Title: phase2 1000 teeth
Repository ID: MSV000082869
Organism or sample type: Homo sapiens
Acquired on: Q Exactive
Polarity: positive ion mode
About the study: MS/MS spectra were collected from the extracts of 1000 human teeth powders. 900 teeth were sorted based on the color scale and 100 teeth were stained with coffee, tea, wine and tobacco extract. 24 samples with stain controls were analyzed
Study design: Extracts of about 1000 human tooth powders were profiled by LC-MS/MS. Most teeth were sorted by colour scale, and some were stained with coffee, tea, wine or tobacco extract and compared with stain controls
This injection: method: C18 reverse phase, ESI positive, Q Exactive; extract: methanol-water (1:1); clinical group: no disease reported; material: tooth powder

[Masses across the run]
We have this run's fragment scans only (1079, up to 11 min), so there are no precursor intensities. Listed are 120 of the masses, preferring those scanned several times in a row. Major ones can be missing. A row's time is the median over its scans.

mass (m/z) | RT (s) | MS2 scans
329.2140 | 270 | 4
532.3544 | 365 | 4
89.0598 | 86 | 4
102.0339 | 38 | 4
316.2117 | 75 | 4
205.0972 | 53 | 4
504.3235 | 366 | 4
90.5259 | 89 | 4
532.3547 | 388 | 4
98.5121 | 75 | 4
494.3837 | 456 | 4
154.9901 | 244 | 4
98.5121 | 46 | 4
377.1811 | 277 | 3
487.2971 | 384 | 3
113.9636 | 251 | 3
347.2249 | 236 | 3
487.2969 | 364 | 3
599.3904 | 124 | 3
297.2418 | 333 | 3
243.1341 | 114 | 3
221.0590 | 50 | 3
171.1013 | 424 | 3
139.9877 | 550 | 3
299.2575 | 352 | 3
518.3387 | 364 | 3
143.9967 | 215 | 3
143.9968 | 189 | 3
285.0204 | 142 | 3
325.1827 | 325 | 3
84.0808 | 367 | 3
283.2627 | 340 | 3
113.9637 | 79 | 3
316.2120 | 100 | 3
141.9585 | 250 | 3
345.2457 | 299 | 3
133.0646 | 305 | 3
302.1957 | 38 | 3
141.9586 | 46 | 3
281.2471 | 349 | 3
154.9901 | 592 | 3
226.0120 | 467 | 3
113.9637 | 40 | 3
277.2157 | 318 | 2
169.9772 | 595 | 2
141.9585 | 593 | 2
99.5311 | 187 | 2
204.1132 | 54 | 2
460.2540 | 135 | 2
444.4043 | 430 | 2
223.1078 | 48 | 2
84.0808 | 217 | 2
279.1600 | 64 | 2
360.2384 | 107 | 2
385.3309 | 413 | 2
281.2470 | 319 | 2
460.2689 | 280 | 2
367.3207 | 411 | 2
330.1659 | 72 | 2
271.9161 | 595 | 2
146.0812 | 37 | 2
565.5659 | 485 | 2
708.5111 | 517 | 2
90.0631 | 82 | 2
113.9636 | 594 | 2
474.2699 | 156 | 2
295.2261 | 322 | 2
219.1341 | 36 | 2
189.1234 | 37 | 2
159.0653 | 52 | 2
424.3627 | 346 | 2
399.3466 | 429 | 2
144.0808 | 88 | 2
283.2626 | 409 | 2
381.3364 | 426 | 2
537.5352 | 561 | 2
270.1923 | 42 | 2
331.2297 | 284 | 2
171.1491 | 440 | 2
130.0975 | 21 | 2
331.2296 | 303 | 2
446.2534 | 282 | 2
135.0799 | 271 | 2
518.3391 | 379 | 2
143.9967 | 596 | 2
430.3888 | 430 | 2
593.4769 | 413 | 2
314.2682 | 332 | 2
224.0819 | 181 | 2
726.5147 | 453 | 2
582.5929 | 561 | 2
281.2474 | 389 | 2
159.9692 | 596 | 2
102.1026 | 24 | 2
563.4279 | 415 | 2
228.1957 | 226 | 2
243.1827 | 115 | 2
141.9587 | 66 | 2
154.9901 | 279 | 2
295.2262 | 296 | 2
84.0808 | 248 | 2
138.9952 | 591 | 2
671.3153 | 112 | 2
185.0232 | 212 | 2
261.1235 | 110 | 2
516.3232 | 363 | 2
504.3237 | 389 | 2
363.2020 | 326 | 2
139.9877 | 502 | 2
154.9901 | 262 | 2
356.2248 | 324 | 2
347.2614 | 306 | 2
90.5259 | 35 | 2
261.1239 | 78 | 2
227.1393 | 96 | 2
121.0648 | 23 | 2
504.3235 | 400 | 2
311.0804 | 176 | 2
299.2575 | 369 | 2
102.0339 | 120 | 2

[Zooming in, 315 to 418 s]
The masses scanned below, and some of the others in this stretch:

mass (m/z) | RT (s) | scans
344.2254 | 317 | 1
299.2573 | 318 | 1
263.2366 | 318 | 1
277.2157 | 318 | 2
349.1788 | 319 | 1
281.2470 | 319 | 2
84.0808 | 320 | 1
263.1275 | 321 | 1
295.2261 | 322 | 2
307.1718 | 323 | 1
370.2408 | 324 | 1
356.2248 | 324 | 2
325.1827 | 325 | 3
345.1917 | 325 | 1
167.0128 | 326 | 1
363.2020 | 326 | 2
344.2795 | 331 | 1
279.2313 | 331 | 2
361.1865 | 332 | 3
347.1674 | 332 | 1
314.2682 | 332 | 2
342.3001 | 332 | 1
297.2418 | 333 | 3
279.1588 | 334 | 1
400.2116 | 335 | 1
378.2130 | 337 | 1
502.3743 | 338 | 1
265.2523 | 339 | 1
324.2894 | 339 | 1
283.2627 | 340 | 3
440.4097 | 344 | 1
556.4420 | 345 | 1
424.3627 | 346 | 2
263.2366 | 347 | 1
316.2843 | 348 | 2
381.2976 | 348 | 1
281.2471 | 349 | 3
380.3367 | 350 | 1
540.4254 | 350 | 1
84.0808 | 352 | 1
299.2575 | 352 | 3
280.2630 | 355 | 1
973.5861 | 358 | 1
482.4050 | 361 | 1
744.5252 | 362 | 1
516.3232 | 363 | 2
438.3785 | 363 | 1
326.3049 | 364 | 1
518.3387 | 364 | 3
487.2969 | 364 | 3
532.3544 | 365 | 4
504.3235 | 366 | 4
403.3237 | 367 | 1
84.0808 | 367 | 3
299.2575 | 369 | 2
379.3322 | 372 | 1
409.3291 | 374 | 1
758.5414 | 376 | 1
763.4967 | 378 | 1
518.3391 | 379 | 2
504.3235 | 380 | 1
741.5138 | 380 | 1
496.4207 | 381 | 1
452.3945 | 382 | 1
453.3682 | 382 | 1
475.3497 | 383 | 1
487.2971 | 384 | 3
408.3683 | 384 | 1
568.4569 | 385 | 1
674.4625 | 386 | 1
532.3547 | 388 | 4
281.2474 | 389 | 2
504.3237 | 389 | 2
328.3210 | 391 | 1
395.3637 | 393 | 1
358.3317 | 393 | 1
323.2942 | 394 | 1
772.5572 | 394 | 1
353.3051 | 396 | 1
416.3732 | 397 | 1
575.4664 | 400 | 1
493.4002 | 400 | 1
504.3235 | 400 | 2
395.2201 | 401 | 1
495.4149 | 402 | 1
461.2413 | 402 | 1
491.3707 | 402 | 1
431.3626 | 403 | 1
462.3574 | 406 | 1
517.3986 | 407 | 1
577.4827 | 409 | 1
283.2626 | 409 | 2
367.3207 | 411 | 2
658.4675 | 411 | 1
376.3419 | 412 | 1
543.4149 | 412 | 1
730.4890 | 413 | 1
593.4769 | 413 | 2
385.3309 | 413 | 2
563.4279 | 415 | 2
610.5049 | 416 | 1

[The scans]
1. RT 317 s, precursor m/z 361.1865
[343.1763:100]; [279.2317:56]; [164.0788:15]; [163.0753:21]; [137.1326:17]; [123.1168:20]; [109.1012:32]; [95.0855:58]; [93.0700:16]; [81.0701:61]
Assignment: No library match. Tentative formulas, best first: C18H25N4O4+, score 0.52; C17H29O8+, score 0.41. Top candidate: [M+H]+ of C18H24N4O4. Assuming C18H25N4O4+: fragments: 343.1763 C18H23N4O3+, 163.0753 C10H11O2+, 137.1326 C10H17+, 123.1168 C9H15+, 109.1012 C8H13+, 95.0855 C7H11+, 93.0700 C7H9+, 81.0701 C6H9+. Losses from the precursor: H2O to 343.1763.

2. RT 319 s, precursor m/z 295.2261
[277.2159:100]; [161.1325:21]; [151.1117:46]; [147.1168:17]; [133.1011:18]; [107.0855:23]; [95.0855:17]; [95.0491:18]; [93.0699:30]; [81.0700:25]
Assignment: Tentatively the lipid FA 18:3;O (C18H30O3, [M+H]+). Confidence 0.55.
Peak assignments:
- m/z 81.0700 C6H9+
- m/z 93.0699 C7H9+
- m/z 95.0491 C6H7O+
- m/z 95.0855 C7H11+
- m/z 107.0855 C8H11+
- m/z 133.1011 C10H13+
- m/z 147.1168 C11H15+
- m/z 151.1117 C10H15O+
- m/z 161.1325 C12H17+
- m/z 277.2159 C18H29O2+ (H2O lost)

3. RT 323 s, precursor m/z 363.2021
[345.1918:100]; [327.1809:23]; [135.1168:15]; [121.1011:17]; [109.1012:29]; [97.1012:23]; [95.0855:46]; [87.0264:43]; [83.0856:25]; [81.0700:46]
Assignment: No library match. Tentative formulas, best first: C18H27N4O4+, score 0.49; C17H31O8+, score 0.41; C18H35O3S2+, score 0.10. Losses from the precursor: H2O to 345.1918, 2 H2O to 327.1809. Small ions: 135.1168 C10H15+, 121.1011 C9H13+, 109.1012 C8H13+, 97.1012 C7H13+, 95.0855 C7H11+, 83.0856 C6H11+, 81.0700 C6H9+.

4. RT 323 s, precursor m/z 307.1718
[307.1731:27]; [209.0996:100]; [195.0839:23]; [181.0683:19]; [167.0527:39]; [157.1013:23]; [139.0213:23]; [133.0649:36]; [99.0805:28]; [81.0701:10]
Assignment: Best ion formula, uncertain: C18H27O2S+. Confidence 0.80.
Peak assignments:
- m/z 81.0701 C6H9+
- m/z 99.0805 C6H11O+
- m/z 133.0649 C9H9O+
- m/z 139.0213 C7H7OS+
- m/z 157.1013 C12H13+
- m/z 167.0527 C9H11OS+
- m/z 181.0683 C10H13OS+
- m/z 195.0839 C11H15OS+
- m/z 209.0996 C12H17OS+ (C6H10O lost)
- m/z 307.1731 C18H27O2S+ precursor

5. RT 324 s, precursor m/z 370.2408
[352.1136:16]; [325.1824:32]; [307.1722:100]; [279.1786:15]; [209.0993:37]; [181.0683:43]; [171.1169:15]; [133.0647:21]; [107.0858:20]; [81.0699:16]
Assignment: Best ion formula, uncertain: C20H36NO3S+. Confidence 0.79.
Peak assignments:
- m/z 81.0699 C6H9+
- m/z 107.0858 C8H11+
- m/z 133.0647 C9H9O+
- m/z 171.1169 C13H15+
- m/z 181.0683 C10H13OS+
- m/z 209.0993 C12H17OS+
- m/z 279.1786 C17H27OS+ (C3H9NO2 lost)
- m/z 307.1722 C18H27O2S+
- m/z 325.1824 C18H29O3S+ (C2H7N lost)

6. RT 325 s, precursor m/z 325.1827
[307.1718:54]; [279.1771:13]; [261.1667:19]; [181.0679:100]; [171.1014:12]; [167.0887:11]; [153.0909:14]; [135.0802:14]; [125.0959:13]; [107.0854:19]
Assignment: Composition C18H29O3S+; not identified further. Confidence 0.98. Class: Organooxygen compounds.
Peak assignments:
- m/z 107.0854 C8H11+
- m/z 125.0959 C8H13O+
- m/z 135.0802 C9H11O+
- m/z 153.0909 C9H13O2+
- m/z 167.0887 C10H15S+
- m/z 171.1014 C9H15O3+
- m/z 181.0679 C10H13OS+
- m/z 261.1667 C17H25S+ (CH2O2 + H2O lost)
- m/z 279.1771 C17H27OS+ (CH2O2 lost)
- m/z 307.1718 C18H27O2S+ (H2O lost)

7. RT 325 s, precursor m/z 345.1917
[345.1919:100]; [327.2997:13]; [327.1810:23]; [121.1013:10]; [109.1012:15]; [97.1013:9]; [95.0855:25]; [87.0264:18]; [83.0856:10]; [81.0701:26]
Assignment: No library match. Tentative formulas, best first: C18H33O2S2+, score 0.53; C17H29O7+, score 0.31; C18H25N4O3+, score 0.16. Assuming C18H33O2S2+: assigned ions: 327.1810 C18H31OS2+, 121.1013 C9H13+, 109.1012 C8H13+, 97.1013 C7H13+, 95.0855 C7H11+, 87.0264 C4H7S+, 83.0856 C6H11+, 81.0701 C6H9+. Losses from the precursor: H2O to 327.1810.

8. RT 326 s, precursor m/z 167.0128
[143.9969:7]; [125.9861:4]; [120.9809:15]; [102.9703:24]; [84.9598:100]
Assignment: Reads as inorganic or metal-containing ion. Confidence 0.80.

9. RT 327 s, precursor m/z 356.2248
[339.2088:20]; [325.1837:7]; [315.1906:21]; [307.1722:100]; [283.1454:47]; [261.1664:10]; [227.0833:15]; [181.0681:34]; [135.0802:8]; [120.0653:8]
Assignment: Best ion formula, uncertain: C19H34NO3S+. Confidence 0.54.
Peak assignments:
- m/z 120.0653 C4H10NO3+
- m/z 135.0802 C9H11O+
- m/z 181.0681 C10H13OS+
- m/z 261.1664 C17H25S+
- m/z 307.1722 C18H27O2S+
- m/z 325.1837 C18H29O3S+ (CH5N lost)

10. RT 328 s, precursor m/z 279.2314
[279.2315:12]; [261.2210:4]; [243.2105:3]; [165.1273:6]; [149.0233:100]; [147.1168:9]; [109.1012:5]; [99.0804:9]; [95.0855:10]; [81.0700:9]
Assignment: Composition C18H31O2+; not identified further. A better scan would help confirm this. Some main peaks are unassigned, so the spectrum may be mixed.

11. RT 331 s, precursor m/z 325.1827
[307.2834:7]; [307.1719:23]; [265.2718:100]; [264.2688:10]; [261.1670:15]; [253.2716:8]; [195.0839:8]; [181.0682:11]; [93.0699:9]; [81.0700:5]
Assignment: Composition C18H29O3S+; not identified further. A better scan would help confirm this. Some main peaks are unassigned, so the spectrum may be mixed.

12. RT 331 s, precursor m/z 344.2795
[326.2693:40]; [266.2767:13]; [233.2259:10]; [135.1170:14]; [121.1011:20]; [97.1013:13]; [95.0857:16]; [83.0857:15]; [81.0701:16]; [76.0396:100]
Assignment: Composition C19H38NO4+; not identified further. Confidence 1.00. Class: Carboxylic acids and derivatives.
Peak assignments:
- m/z 76.0396 C2H6NO2+
- m/z 81.0701 C6H9+
- m/z 83.0857 C6H11+
- m/z 95.0857 C7H11+
- m/z 97.1013 C7H13+
- m/z 121.1011 C9H13+
- m/z 135.1170 C10H15+
- m/z 233.2259 C17H29+
- m/z 326.2693 C19H36NO3+ (H2O lost)

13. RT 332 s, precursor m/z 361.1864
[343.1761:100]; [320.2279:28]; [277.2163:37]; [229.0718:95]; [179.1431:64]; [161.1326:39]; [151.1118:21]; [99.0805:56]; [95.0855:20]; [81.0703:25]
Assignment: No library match. Tentative formulas, best first: C18H25N4O4+, score 0.48. Losses from the precursor: H2O to 343.1761. Small ions: 161.1326 C12H17+, 151.1118 C10H15O+, 99.0805 C6H11O+, 95.0855 C7H11+, 81.0703 C6H9+.

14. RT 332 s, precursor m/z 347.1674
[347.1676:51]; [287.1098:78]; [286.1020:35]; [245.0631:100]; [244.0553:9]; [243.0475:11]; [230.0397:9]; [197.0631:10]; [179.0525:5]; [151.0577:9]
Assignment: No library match. Tentative formulas, best first: C20H27O3S+, score 0.44.

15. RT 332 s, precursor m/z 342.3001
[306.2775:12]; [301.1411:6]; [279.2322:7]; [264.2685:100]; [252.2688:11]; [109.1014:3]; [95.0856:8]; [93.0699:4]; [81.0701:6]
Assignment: [M+H]+ of C20H39NO3. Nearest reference: Cer 18:1;O2/2:0; the fit is partial. (ceramide).
Peak assignments:
- m/z 252.2688 C17H34N+ (C3H6O3 lost)
- m/z 264.2685 C18H34N+ (C2H6O3 lost)

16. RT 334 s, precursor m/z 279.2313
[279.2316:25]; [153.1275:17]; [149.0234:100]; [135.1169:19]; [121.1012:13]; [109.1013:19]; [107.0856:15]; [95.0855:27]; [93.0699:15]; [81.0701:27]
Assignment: Composition C18H31O2+; not identified further. Confidence 1.00. Class: Fatty Acyls.
Peak assignments:
- m/z 81.0701 C6H9+
- m/z 93.0699 C7H9+
- m/z 95.0855 C7H11+
- m/z 107.0856 C8H11+
- m/z 109.1013 C8H13+
- m/z 121.1012 C9H13+
- m/z 135.1169 C10H15+
- m/z 153.1275 C10H17O+
- m/z 279.2316 C18H31O2+ precursor

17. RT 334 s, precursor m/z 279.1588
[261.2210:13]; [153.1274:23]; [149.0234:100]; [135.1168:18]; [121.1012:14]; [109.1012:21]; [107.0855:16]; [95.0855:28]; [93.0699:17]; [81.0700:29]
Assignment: Tentatively Dibutyl phthalate, CCCCOC(=O)c1ccccc1C(=O)OCCCC or a related isomer (C16H22O4, [M+H]+). Confidence 0.62. Class: Benzene and substituted derivatives.
Peak assignments:
- m/z 81.0700 C6H9+
- m/z 93.0699 C7H9+
- m/z 95.0855 C7H11+
- m/z 107.0855 C8H11+
- m/z 109.1012 C8H13+
- m/z 121.1012 C9H13+
- m/z 135.1168 C10H15+
- m/z 149.0234 C8H5O3+
- m/z 153.1274 C10H17O+

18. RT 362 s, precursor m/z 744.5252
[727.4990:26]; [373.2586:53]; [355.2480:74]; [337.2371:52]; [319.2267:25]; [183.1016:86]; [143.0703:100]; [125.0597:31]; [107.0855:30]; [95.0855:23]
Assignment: Composition C40H74NO11+; not identified further. Confidence 0.97.
Peak assignments:
- m/z 95.0855 C7H11+
- m/z 107.0855 C8H11+
- m/z 125.0597 C7H9O2+
- m/z 143.0703 C7H11O3+
- m/z 183.1016 C10H15O3+
- m/z 319.2267 C20H31O3+
- m/z 337.2371 C20H33O4+
- m/z 355.2480 C20H35O5+
- m/z 373.2586 C20H37O6+
- m/z 727.4990 C40H71O11+ (NH3 lost)

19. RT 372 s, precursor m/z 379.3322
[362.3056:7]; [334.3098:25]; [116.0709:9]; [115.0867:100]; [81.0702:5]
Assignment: Level 4: C23H42N2O2 | [M+H]+.
Peak assignments:
- m/z 81.0702 C6H9+
- m/z 115.0867 C5H11N2O+
- m/z 116.0709 C5H10NO2+
- m/z 334.3098 C22H40NO+ (CH3NO lost)
- m/z 362.3056 C23H40NO2+ (NH3 lost)

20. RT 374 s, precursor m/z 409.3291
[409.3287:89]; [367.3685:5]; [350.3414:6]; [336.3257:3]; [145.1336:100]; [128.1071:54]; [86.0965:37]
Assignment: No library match. No formula scored well. Small ions: 145.1336 C7H17N2O+, 128.1071 C7H14NO+, 86.0965 C5H12N+.

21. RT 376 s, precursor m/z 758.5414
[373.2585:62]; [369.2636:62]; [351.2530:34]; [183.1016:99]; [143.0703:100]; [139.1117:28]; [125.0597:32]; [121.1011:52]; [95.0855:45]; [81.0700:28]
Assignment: C41H76NO11+; most likely C41H72O11 as [M+NH4]+. No structure assigned. Confidence 0.98.
Peak assignments:
- m/z 81.0700 C6H9+
- m/z 95.0855 C7H11+
- m/z 121.1011 C9H13+
- m/z 125.0597 C7H9O2+
- m/z 139.1117 C9H15O+
- m/z 143.0703 C7H11O3+
- m/z 183.1016 C10H15O3+
- m/z 351.2530 C21H35O4+
- m/z 369.2636 C21H37O5+
- m/z 373.2585 C20H37O6+

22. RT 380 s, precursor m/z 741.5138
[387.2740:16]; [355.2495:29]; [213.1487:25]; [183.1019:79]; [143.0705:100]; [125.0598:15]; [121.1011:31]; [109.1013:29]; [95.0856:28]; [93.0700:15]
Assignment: Elutes with scan 21, and together they fit one molecule, C41H72O11, as [M+NH4]+ there and [M+H]+ here. The ion is then C41H73O11+.
Peak assignments:
- m/z 93.0700 C7H9+
- m/z 95.0856 C7H11+
- m/z 109.1013 C8H13+
- m/z 121.1011 C9H13+
- m/z 125.0598 C7H9O2+
- m/z 143.0705 C7H11O3+
- m/z 183.1019 C10H15O3+
- m/z 213.1487 C12H21O3+
- m/z 355.2495 C20H35O5+
- m/z 387.2740 C21H39O6+

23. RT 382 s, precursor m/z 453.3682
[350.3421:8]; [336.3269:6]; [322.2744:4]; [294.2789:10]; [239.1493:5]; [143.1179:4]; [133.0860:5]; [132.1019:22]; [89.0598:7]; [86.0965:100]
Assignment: C26H49N2O4+; most likely C26H48N2O4 as [M+H]+. No structure assigned. Confidence 0.98. Class: Carboxylic acids and derivatives.
Peak assignments:
- m/z 86.0965 C5H12N+
- m/z 132.1019 C6H14NO2+
- m/z 143.1179 C7H15N2O+
- m/z 294.2789 C19H36NO+
- m/z 336.3269 C22H42NO+
- m/z 350.3421 C23H44NO+

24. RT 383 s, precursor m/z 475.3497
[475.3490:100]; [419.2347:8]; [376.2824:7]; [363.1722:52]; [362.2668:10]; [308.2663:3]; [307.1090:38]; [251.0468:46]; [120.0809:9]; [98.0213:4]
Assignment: Comes out with scan 23, and together they fit one molecule, C26H48N2O4, as [M+H]+ there and [M+Na]+ here. That would make the ion C26H48N2NaO4+.

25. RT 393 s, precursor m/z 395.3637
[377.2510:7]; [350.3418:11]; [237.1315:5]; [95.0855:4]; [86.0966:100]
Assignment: Composition C24H47N2O2+; not identified further. Confidence 0.94. Class: Carboxylic acids and derivatives.
Peak assignments:
- m/z 86.0966 C5H12N+
- m/z 350.3418 C23H44NO+ (CH3NO lost)

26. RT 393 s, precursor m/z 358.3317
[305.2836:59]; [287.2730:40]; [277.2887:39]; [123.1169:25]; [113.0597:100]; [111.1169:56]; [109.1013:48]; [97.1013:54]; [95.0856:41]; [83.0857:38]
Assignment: C21H44NO3+; most likely C21H40O3 as [M+NH4]+. No structure assigned. Confidence 0.97.
Peak assignments:
- m/z 83.0857 C6H11+
- m/z 95.0856 C7H11+
- m/z 97.1013 C7H13+
- m/z 109.1013 C8H13+
- m/z 111.1169 C8H15+
- m/z 113.0597 C6H9O2+
- m/z 123.1169 C9H15+
- m/z 277.2887 C20H37+
- m/z 287.2730 C21H35+
- m/z 305.2836 C21H37O+ (2 H2O + NH3 lost)

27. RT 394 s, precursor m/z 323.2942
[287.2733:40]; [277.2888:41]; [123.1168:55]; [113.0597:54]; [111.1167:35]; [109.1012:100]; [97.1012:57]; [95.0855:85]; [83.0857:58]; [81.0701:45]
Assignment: Elutes with scan 26, and the two masses fit one molecule, C21H40O3, as [M+NH4]+ there and [M+H-H2O]+ here. The ion is then C21H39O2+.
Peak assignments:
- m/z 81.0701 C6H9+
- m/z 83.0857 C6H11+
- m/z 95.0855 C7H11+
- m/z 97.1012 C7H13+
- m/z 109.1012 C8H13+
- m/z 111.1167 C8H15+
- m/z 113.0597 C6H9O2+
- m/z 123.1168 C9H15+
- m/z 277.2888 C20H37+ (CH2O2 lost)
- m/z 287.2733 C21H35+ (2 H2O lost)

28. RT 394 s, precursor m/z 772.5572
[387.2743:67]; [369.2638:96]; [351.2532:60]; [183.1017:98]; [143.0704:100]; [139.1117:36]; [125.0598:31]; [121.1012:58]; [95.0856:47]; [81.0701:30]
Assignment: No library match. No formula scored well. Small ions: 143.0704 C7H11O3+, 139.1117 C9H15O+, 125.0598 C7H9O2+, 121.1012 C9H13+, 95.0856 C7H11+, 81.0701 C6H9+.

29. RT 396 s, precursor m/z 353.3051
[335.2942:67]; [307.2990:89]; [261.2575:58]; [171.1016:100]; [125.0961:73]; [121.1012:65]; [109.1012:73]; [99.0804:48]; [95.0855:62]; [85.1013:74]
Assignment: Composition C22H41O3+; not identified further. Confidence 0.99.
Peak assignments:
- m/z 85.1013 C6H13+
- m/z 95.0855 C7H11+
- m/z 99.0804 C6H11O+
- m/z 109.1012 C8H13+
- m/z 121.1012 C9H13+
- m/z 125.0961 C8H13O+
- m/z 171.1016 C9H15O3+
- m/z 261.2575 C19H33+ (C3H8O3 lost)
- m/z 307.2990 C21H39O+ (CH2O2 lost)
- m/z 335.2942 C22H39O2+ (H2O lost)

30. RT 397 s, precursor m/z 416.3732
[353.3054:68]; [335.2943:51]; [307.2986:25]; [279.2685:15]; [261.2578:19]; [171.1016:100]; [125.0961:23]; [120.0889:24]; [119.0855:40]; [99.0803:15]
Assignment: C24H50NO4+; most likely C24H46O4 as [M+NH4]+. No structure assigned. Confidence 0.97.
Peak assignments:
- m/z 99.0803 C6H11O+
- m/z 119.0855 C9H11+
- m/z 125.0961 C8H13O+
- m/z 171.1016 C9H15O3+
- m/z 307.2986 C21H39O+
- m/z 335.2943 C22H39O2+
- m/z 353.3054 C22H41O3+

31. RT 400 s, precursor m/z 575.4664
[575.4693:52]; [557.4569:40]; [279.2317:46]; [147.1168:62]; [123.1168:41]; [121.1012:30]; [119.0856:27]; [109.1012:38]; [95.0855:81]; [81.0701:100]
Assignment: Formula only (level 4): ion C36H63O5+; adduct uncertain.
Peak assignments:
- m/z 81.0701 C6H9+
- m/z 95.0855 C7H11+
- m/z 109.1012 C8H13+
- m/z 119.0856 C9H11+
- m/z 121.1012 C9H13+
- m/z 123.1168 C9H15+
- m/z 147.1168 C11H15+
- m/z 279.2317 C18H31O2+
- m/z 557.4569 C36H61O4+ (H2O lost)
- m/z 575.4693 C36H63O5+ precursor

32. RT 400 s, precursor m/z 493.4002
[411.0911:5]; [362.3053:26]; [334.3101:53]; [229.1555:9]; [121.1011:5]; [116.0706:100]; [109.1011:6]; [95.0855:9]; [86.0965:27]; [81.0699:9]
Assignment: C29H53N2O4+; most likely C29H52N2O4 as [M+H]+. No structure assigned. Confidence 0.91. Class: Carboxylic acids and derivatives.
Peak assignments:
- m/z 81.0699 C6H9+
- m/z 86.0965 C5H12N+
- m/z 95.0855 C7H11+
- m/z 109.1011 C8H13+
- m/z 116.0706 C5H10NO2+
- m/z 121.1011 C9H13+
- m/z 229.1555 C11H21N2O3+
- m/z 334.3101 C22H40NO+
- m/z 362.3053 C23H40NO2+

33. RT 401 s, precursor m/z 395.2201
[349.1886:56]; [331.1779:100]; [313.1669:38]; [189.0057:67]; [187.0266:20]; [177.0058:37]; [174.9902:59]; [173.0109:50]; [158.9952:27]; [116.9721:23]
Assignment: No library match. No formula scored well.

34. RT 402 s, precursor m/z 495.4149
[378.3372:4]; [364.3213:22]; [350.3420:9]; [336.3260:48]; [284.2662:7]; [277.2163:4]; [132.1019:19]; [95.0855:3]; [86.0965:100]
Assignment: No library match. Tentative formulas, best first: C29H55N2O4+, score 0.74. Assuming C29H55N2O4+: assigned ions: 364.3213 C23H42NO2+, 350.3420 C23H44NO+, 336.3260 C22H42NO+, 132.1019 C6H14NO2+, 86.0965 C5H12N+.

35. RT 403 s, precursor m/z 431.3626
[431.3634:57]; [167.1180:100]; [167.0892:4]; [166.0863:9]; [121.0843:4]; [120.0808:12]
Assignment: Composition C27H47N2O2+; not identified further. Confidence 0.91.
Peak assignments:
- m/z 120.0808 C8H10N+
- m/z 166.0863 C9H12NO2+
- m/z 167.1180 C9H15N2O+
- m/z 431.3634 C27H47N2O2+ precursor

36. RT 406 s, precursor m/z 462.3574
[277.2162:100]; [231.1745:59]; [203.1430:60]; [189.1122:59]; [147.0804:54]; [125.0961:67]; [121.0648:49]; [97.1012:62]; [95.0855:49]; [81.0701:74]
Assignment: C28H48NO4+ fits the precursor's mass; [M+H]+ of C28H47NO4. Structure not assigned.
Peak assignments:
- m/z 81.0701 C6H9+
- m/z 95.0855 C7H11+
- m/z 97.1012 C7H13+
- m/z 121.0648 C8H9O+
- m/z 125.0961 C8H13O+
- m/z 147.0804 C10H11O+
- m/z 189.1122 C9H17O4+
- m/z 203.1430 C14H19O+
- m/z 231.1745 C16H23O+
- m/z 277.2162 C18H29O2+

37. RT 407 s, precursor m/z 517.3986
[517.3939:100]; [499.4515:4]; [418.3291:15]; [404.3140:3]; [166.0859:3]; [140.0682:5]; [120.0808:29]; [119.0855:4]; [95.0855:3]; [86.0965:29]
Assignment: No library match. No formula scored well. Small ions: 120.0808 C8H10N+, 119.0855 C9H11+, 95.0855 C7H11+, 86.0965 C5H12N+.

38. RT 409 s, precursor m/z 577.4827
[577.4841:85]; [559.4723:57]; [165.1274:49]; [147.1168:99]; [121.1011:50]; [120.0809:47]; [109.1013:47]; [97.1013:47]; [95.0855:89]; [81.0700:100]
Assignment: Formula only (level 4): ion C36H65O5+; adduct uncertain.
Peak assignments:
- m/z 81.0700 C6H9+
- m/z 95.0855 C7H11+
- m/z 97.1013 C7H13+
- m/z 109.1013 C8H13+
- m/z 121.1011 C9H13+
- m/z 147.1168 C11H15+
- m/z 165.1274 C11H17O+
- m/z 559.4723 C36H63O4+ (H2O lost)
- m/z 577.4841 C36H65O5+ precursor

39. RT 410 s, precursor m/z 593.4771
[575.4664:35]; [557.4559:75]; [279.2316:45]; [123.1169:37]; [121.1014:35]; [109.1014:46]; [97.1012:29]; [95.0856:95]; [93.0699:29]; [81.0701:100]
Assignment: Best ion formula, uncertain: C36H65O6+. Confidence 0.78.
Peak assignments:
- m/z 81.0701 C6H9+
- m/z 93.0699 C7H9+
- m/z 95.0856 C7H11+
- m/z 97.1012 C7H13+
- m/z 109.1014 C8H13+
- m/z 121.1014 C9H13+
- m/z 123.1169 C9H15+
- m/z 279.2316 C18H31O2+
- m/z 557.4559 C36H61O4+ (2 H2O lost)
- m/z 575.4664 C36H63O5+ (H2O lost)

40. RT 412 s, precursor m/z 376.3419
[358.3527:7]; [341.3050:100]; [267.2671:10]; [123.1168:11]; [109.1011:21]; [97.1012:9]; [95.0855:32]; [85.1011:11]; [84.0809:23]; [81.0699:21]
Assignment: Composition C21H46NO4+; not identified further. Confidence 0.99. Class: Glycerolipids.
Peak assignments:
- m/z 81.0699 C6H9+
- m/z 85.1011 C6H13+
- m/z 95.0855 C7H11+
- m/z 97.1012 C7H13+
- m/z 109.1011 C8H13+
- m/z 123.1168 C9H15+
- m/z 267.2671 C18H35O+
- m/z 341.3050 C21H41O3+ (H2O + NH3 lost)

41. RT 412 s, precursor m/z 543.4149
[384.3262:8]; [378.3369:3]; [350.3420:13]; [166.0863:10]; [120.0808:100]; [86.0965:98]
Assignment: C33H55N2O4+; most likely C33H54N2O4 as [M+H]+. No structure assigned. Confidence 0.99. Class: Carboxylic acids and derivatives.
Candidates for C33H54N2O4 [M+H]+, with the chance of each:
- CCCCCCCCC=CCCCCCCCC(=O)NC(CC(C)C)C(=O)NC(Cc1ccccc1)C(=O)O (in silico) (0.07)
- CCCCCCCCC=CCCCCCCCC(=O)NC(C(=O)NC(Cc1ccccc1)C(=O)O)C(C)CC (in silico) (0.05)
- not listed (0.88)
Peak assignments:
- m/z 86.0965 C5H12N+
- m/z 120.0808 C8H10N+
- m/z 166.0863 C9H12NO2+
- m/z 350.3420 C23H44NO+
- m/z 384.3262 C26H42NO+

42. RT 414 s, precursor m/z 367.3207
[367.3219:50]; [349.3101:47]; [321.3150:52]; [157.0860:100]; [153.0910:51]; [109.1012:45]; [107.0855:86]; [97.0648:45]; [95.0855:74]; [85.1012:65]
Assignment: Composition C23H43O3+; not identified further. Confidence 0.99.
Peak assignments:
- m/z 85.1012 C6H13+
- m/z 95.0855 C7H11+
- m/z 97.0648 C6H9O+
- m/z 107.0855 C8H11+
- m/z 109.1012 C8H13+
- m/z 153.0910 C9H13O2+
- m/z 157.0860 C8H13O3+
- m/z 321.3150 C22H41O+ (CH2O2 lost)
- m/z 349.3101 C23H41O2+ (H2O lost)
- m/z 367.3219 C23H43O3+ precursor

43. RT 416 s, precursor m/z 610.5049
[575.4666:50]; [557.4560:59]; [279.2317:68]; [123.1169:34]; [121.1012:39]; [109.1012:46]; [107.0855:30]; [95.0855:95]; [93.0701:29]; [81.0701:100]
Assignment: Tentatively the lipid FA 36:4;O4 (C36H64O6, [M+NH4]+). Confidence 0.50.
Peak assignments:
- m/z 81.0701 C6H9+
- m/z 93.0701 C7H9+
- m/z 95.0855 C7H11+
- m/z 107.0855 C8H11+
- m/z 109.1012 C8H13+
- m/z 121.1012 C9H13+
- m/z 123.1169 C9H15+
- m/z 279.2317 C18H31O2+
- m/z 557.4560 C36H61O4+ (2 H2O + NH3 lost)
- m/z 575.4666 C36H63O5+ (H2O + NH3 lost)

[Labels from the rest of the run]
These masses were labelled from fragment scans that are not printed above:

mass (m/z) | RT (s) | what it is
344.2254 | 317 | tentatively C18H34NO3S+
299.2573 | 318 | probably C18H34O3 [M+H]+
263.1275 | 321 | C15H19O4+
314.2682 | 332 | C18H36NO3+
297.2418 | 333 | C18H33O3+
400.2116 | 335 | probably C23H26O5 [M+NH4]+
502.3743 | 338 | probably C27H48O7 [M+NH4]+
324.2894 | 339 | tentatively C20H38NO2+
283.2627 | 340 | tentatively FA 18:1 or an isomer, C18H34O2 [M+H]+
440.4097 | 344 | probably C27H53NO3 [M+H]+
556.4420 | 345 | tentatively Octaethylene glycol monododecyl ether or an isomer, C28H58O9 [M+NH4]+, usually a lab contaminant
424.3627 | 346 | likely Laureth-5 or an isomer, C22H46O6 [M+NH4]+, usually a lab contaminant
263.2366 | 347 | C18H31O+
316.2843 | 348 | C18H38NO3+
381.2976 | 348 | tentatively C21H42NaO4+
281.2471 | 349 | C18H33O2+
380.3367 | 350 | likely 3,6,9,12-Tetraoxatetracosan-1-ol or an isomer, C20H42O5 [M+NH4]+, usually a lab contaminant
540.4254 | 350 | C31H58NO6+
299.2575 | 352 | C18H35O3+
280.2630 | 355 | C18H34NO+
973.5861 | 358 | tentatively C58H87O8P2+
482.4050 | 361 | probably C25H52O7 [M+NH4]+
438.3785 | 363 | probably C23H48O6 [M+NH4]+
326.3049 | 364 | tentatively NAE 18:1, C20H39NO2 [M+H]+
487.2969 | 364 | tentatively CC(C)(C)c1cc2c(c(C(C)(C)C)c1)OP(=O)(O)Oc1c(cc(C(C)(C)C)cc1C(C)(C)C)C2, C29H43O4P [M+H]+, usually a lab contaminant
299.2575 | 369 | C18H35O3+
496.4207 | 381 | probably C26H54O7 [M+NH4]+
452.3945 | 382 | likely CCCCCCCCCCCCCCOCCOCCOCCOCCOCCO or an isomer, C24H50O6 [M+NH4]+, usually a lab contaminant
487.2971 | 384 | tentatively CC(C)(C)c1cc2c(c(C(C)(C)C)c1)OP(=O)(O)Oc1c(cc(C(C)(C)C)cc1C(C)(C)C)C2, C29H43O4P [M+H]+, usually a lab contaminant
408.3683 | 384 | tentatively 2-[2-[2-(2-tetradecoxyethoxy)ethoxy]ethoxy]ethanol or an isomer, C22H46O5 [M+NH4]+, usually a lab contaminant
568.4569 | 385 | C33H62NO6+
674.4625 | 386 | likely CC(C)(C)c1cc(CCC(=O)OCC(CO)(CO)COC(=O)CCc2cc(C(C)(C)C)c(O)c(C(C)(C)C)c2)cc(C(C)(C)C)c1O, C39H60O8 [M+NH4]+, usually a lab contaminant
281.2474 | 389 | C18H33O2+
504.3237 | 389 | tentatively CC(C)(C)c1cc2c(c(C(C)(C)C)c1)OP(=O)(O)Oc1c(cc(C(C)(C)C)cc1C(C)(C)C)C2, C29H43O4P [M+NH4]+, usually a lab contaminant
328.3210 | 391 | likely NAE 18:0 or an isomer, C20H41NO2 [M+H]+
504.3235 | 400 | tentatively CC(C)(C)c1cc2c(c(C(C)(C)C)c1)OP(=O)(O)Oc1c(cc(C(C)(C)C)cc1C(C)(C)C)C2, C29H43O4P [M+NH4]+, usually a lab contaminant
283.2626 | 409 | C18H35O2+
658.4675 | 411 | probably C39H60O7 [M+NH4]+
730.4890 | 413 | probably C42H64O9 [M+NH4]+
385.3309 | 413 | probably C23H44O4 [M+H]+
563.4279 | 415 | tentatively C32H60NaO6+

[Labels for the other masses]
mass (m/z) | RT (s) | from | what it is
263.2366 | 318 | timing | probably [M+H-2H2O]+ of the molecule that gives 299.2573 (C18H34O3)
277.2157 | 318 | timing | probably [M+H-H2O]+ of the molecule that gives 295.2261 (tentatively FA 18:3;O)
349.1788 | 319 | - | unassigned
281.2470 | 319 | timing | probably [M+H-H2O]+ of the molecule that gives 299.2573 (C18H34O3)
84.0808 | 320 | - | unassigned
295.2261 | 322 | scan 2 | tentatively FA 18:3;O, C18H30O3 [M+H]+
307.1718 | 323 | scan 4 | tentatively C18H27O2S+
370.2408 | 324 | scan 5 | tentatively C20H36NO3S+
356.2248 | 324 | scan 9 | tentatively C19H34NO3S+
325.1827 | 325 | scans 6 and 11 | C18H29O3S+
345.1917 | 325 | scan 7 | unassigned
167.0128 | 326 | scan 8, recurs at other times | probably an inorganic or metal-containing ion (perhaps background, or a peak's tail)
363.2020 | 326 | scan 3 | unassigned
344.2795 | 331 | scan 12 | C19H38NO4+
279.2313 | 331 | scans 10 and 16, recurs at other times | probably C18H31O2+ (the spectrum may be mixed) (perhaps background, or a peak's tail)
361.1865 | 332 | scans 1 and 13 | unassigned
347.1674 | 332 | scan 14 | unassigned
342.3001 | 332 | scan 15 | tentatively Cer 18:1;O2/2:0 or an isomer, C20H39NO3 [M+H]+
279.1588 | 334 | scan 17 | tentatively Dibutyl phthalate or an isomer, C16H22O4 [M+H]+, usually a lab contaminant
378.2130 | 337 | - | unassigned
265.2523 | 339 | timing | probably [M+H-H2O]+ of the molecule that gives 283.2627 (tentatively FA 18:1 or an isomer)
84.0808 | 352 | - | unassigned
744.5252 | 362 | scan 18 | C40H74NO11+
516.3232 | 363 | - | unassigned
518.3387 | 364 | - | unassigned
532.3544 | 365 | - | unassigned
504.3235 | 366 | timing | probably [M+NH4]+ of the molecule that gives 487.2969 (C29H43O4P), usually a lab contaminant
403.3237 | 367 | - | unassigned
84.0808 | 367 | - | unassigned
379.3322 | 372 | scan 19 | probably C23H42N2O2 [M+H]+
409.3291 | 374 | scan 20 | unassigned
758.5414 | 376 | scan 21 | probably C41H72O11 [M+NH4]+
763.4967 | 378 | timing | probably [M+Na]+ of the molecule that gives 758.5414 (C41H72O11)
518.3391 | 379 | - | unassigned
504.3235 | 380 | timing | probably [M+NH4]+ of the molecule that gives 487.2971 (C29H43O4P), usually a lab contaminant
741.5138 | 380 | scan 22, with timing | probably [M+H]+ of the molecule that gives 758.5414 (C41H72O11)
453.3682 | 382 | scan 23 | probably C26H48N2O4 [M+H]+
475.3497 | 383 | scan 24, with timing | probably [M+Na]+ of the molecule that gives 453.3682 (C26H48N2O4)
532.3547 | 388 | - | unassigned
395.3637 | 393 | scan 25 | C24H47N2O2+
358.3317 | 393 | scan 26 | probably C21H40O3 [M+NH4]+
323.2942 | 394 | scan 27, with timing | probably [M+H-H2O]+ of the molecule that gives 358.3317 (C21H40O3)
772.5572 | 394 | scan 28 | unassigned
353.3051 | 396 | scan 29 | C22H41O3+
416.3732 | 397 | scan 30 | probably C24H46O4 [M+NH4]+
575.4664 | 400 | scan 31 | C36H63O5+
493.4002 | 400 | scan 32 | probably C29H52N2O4 [M+H]+
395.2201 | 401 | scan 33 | unassigned
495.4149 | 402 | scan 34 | unassigned
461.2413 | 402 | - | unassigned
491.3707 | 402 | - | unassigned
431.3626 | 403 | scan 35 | C27H47N2O2+
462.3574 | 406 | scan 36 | probably C28H47NO4 [M+H]+
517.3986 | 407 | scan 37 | unassigned
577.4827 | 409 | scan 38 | C36H65O5+
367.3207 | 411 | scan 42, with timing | probably [M+H-H2O]+ of the molecule that gives 385.3309 (C23H44O4)
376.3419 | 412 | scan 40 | C21H46NO4+
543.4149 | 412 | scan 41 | probably C33H54N2O4 [M+H]+
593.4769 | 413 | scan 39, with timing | probably [M+H]+ of the molecule that gives 610.5049 (tentatively FA 36:4;O4)
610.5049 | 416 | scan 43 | tentatively FA 36:4;O4, C36H64O6 [M+NH4]+

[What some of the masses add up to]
- At 318 s, 3 masses probably come from one molecule, C18H34O3: 299.2573 [M+H]+, 281.2470 [M+H-H2O]+ and 263.2366 [M+H-2H2O]+.
- At 322 s, 2 masses probably come from one molecule, tentatively FA 18:3;O (C18H30O3): 295.2261 [M+H]+ and 277.2157 [M+H-H2O]+.
- At 340 s, 2 masses probably come from one molecule, tentatively FA 18:1 or an isomer (C18H34O2): 283.2627 [M+H]+ and 265.2523 [M+H-H2O]+.
- At 364 s, 2 masses probably come from one molecule, tentatively CC(C)(C)c1cc2c(c(C(C)(C)C)c1)OP(=O)(O)Oc1c(cc(C(C)(C)C)cc1C(C)(C)C)C2 (C29H43O4P), usually a lab contaminant: 487.2969 [M+H]+ and 504.3235 [M+NH4]+.
- At 376 s, 3 masses probably come from one molecule, C41H72O11: 758.5414 [M+NH4]+, 741.5138 [M+H]+ and 763.4967 [M+Na]+.
- At 382 s, 2 masses probably come from one molecule, C26H48N2O4: 453.3682 [M+H]+ and 475.3497 [M+Na]+.
- At 384 s, 2 masses probably come from one molecule, tentatively CC(C)(C)c1cc2c(c(C(C)(C)C)c1)OP(=O)(O)Oc1c(cc(C(C)(C)C)cc1C(C)(C)C)C2 (C29H43O4P), usually a lab contaminant: 487.2971 [M+H]+ and 504.3235 [M+NH4]+.
- At 393 s, 2 masses probably come from one molecule, C21H40O3: 358.3317 [M+NH4]+ and 323.2942 [M+H-H2O]+.
- At 413 s, 2 masses probably come from one molecule, C23H44O4: 385.3309 [M+H]+ and 367.3207 [M+H-H2O]+.
- At 416 s, 2 masses probably come from one molecule, tentatively FA 36:4;O4 (C36H64O6): 610.5049 [M+NH4]+ and 593.4769 [M+H]+.